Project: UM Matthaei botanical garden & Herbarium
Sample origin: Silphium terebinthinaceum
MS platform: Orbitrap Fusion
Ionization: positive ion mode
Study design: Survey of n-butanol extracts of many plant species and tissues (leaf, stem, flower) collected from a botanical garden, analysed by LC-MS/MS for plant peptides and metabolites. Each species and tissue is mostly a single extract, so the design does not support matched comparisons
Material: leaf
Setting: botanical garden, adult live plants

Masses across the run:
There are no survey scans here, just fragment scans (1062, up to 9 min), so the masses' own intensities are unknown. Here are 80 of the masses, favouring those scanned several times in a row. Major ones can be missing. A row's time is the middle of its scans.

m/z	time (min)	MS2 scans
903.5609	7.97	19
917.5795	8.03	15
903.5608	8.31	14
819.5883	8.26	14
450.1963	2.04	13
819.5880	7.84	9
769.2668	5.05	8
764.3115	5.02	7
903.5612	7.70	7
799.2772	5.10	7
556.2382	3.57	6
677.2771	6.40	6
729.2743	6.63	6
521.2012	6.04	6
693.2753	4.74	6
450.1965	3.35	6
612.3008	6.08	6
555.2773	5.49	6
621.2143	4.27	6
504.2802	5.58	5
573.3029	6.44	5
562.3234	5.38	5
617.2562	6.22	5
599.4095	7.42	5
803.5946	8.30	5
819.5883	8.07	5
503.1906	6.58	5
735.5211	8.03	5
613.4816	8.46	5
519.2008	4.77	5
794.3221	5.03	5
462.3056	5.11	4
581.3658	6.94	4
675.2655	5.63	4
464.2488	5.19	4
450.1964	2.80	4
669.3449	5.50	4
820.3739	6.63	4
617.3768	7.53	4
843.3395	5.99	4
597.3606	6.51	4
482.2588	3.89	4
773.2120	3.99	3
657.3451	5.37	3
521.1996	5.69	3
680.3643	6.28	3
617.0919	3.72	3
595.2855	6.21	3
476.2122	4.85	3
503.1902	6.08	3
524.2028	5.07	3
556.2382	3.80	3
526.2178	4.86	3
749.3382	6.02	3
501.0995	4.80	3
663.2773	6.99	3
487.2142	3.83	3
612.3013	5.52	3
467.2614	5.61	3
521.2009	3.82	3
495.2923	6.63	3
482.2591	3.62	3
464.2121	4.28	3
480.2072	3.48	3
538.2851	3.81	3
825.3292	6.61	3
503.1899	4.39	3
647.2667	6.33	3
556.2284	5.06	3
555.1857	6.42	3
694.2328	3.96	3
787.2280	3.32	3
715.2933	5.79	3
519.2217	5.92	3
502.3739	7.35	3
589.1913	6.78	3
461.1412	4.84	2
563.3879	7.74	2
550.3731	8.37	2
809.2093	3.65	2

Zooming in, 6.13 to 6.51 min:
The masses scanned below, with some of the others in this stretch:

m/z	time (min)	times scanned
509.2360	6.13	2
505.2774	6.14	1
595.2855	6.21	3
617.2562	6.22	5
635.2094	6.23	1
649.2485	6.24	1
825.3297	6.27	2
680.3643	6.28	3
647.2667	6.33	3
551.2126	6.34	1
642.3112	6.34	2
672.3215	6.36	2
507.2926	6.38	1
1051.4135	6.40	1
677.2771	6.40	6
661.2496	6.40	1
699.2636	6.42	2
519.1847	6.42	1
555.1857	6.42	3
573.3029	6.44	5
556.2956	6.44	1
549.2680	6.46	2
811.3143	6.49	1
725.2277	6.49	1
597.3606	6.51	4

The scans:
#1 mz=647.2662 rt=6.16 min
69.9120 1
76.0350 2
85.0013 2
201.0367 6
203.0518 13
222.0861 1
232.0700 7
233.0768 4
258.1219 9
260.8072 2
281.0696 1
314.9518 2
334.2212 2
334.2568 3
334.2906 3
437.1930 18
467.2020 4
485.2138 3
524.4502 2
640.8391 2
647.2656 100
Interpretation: Precursor loses C6H10O5 to 485.2138. Fragments: 437.1930 C24H30NaO6+, 203.0518 C6H12NaO6+. Best ion formula, uncertain: C31H44NaO13+. Confidence 0.88.

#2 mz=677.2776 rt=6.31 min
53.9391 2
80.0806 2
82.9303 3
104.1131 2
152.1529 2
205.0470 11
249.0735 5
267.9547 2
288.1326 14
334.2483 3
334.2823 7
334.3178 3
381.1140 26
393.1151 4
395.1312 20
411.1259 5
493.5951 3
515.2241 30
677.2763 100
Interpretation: Fragment formulas: 515.2241 C26H36NaO9+, 395.1312 C17H24NaO9+. C32H46NaO14+; most likely C32H46O14 as [M+Na]+. No structure assigned. Confidence 0.96.

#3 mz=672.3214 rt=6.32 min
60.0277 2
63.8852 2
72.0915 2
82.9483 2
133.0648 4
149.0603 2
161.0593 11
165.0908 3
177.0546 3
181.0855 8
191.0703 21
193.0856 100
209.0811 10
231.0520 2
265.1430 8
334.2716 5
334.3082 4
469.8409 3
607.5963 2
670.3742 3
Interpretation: Elutes with scan 2, and together they fit one molecule, C32H46O14, as [M+Na]+ there and [M+NH4]+ here. The ion is then C32H50NO14+.

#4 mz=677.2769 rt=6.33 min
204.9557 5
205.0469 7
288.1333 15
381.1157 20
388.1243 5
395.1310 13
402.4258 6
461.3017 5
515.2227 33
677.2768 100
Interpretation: Assigned product ions: 395.1310 C17H24NaO9+, 381.1157 C16H22NaO9+. C32H46NaO14+; most likely C32H46O14 as [M+Na]+. No structure assigned. Confidence 0.96.

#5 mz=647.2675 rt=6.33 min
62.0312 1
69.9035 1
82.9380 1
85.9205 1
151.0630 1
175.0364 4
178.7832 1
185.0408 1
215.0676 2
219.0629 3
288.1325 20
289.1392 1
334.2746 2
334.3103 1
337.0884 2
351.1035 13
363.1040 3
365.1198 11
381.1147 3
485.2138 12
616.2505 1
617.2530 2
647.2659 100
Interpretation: Fragments: 485.2138 C25H34NaO8+, 365.1198 C16H22NaO8+. C31H44NaO13+; most likely C31H44O13 as [M+Na]+. No structure assigned. Confidence 0.95.

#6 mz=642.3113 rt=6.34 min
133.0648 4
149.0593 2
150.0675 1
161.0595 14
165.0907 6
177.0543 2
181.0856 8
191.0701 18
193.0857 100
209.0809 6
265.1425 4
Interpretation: Appears at about the same time as scan 5, and together they fit one molecule, C31H44O13, as [M+Na]+ there and [M+NH4]+ here. The ion is then C31H48NO13+.

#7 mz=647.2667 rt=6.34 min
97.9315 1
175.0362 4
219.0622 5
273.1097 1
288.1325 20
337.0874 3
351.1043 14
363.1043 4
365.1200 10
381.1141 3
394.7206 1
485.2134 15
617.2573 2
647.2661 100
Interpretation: Fragment formulas: 485.2134 C25H34NaO8+, 351.1043 C15H20NaO8+. C31H44NaO13+; most likely C31H44O13 as [M+Na]+. No structure assigned. Confidence 0.96.

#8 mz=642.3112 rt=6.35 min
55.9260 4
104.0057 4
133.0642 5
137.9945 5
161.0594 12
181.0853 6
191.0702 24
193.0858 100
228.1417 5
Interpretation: Elutes with scan 5, and the two masses fit one molecule, C31H44O13, as [M+Na]+ there and [M+NH4]+ here. The ion is then C31H48NO13+.

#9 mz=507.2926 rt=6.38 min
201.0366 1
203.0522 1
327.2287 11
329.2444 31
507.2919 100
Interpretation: Fragment formulas: 329.2444 C20H34NaO2+, 327.2287 C20H32NaO2+, 201.0366 C6H10NaO6+. C26H44NaO8+; most likely C26H44O8 as [M+Na]+. No structure assigned. Confidence 0.99. Likely class: Prenol lipids.

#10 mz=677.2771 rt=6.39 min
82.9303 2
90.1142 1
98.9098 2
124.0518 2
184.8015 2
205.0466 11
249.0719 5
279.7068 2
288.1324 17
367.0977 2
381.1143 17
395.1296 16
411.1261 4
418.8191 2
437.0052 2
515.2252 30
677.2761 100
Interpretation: Assigned ions: 515.2252 C26H36NaO9+, 411.1261 C17H24NaO10+, 205.0466 C9H10NaO4+. C32H46NaO14+; most likely C32H46O14 as [M+Na]+. No structure assigned. Confidence 0.97.

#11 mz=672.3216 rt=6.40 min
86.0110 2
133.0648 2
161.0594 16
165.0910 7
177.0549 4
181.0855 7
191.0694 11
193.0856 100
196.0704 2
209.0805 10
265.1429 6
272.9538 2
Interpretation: Appears at about the same time as scan 2, and the two masses fit one molecule, C32H46O14, as [M+Na]+ there and [M+NH4]+ here. So this ion is probably C32H50NO14+.

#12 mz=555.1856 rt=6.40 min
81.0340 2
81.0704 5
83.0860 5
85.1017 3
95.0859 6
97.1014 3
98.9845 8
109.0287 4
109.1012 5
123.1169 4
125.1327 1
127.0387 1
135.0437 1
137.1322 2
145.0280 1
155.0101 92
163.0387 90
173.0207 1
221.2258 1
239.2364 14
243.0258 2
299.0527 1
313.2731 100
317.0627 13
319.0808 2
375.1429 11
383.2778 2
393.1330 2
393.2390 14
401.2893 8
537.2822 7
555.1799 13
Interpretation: Best ion formula, uncertain: C29H31O11+. Another ion of the same compound would help confirm this. Some main peaks are unassigned, so the spectrum may be mixed.

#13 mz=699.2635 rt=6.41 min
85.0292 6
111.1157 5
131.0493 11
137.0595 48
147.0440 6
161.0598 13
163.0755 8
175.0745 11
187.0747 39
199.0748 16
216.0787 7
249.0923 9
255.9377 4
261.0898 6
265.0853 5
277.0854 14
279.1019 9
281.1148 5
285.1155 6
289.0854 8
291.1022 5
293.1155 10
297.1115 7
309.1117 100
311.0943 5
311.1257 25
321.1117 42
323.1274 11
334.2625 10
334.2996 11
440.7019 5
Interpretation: Peaks explained: 309.1117 C19H17O4+, 137.0595 C8H9O2+. C36H43O14+; most likely C36H42O14 as [M+H]+. No structure assigned. Confidence 0.77.

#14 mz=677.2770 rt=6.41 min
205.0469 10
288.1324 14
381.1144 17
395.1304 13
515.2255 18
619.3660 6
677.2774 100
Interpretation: Fragment formulas: 515.2255 C26H36NaO9+, 381.1144 C16H22NaO9+. C32H46NaO14+; most likely C32H46O14 as [M+Na]+. No structure assigned. Confidence 0.98.

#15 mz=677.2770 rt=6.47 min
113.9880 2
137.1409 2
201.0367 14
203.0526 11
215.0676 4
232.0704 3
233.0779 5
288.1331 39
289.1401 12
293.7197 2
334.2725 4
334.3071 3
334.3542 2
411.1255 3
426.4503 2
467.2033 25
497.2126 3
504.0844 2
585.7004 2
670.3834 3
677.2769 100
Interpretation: Assigned ions: 467.2033 C25H32NaO7+, 289.1401 C15H22NaO4+, 203.0526 C6H12NaO6+, 201.0367 C6H10NaO6+. C32H46NaO14+; most likely C32H46O14 as [M+Na]+. No structure assigned. Confidence 0.95.

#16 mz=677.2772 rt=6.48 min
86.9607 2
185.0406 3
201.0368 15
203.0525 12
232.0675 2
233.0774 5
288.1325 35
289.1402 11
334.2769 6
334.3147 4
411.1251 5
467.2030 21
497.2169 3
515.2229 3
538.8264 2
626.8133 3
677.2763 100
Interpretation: Fragments: 467.2030 C25H32NaO7+, 411.1251 C17H24NaO10+, 289.1402 C15H22NaO4+, 233.0774 C11H14NaO4+, 203.0525 C6H12NaO6+, 201.0368 C6H10NaO6+. C32H46NaO14+; most likely C32H46O14 as [M+Na]+. No structure assigned. Confidence 0.96.

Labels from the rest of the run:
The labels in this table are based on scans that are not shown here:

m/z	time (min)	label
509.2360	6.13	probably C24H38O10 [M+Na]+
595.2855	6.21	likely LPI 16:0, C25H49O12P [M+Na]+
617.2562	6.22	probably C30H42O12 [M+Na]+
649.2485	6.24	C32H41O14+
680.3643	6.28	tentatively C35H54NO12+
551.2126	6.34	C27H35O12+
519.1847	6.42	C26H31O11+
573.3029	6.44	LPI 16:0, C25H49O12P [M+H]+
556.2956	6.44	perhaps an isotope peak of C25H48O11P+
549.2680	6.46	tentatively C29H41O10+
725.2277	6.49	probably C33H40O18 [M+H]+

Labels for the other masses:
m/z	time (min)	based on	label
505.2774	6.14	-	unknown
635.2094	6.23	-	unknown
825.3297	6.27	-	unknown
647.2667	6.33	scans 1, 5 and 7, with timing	probably [M+Na]+ of the molecule that gives 642.3112 (C31H44O13)
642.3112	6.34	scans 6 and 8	probably C31H44O13 [M+NH4]+
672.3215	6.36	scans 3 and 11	probably C32H46O14 [M+NH4]+
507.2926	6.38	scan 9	probably C26H44O8 [M+Na]+
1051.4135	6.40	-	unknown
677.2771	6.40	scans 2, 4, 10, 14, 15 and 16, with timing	probably [M+Na]+ of the molecule that gives 672.3215 (C32H46O14)
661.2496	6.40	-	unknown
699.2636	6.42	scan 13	probably C36H42O14 [M+H]+
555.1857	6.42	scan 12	tentatively C29H31O11+ (the spectrum may be mixed)
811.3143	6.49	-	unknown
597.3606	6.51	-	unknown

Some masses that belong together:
- At 6.34 min, 2 masses probably come from one molecule, C31H44O13: 642.3112 [M+NH4]+ and 647.2667 [M+Na]+.
- At 6.36 min, 2 masses probably come from one molecule, C32H46O14: 672.3215 [M+NH4]+ and 677.2771 [M+Na]+.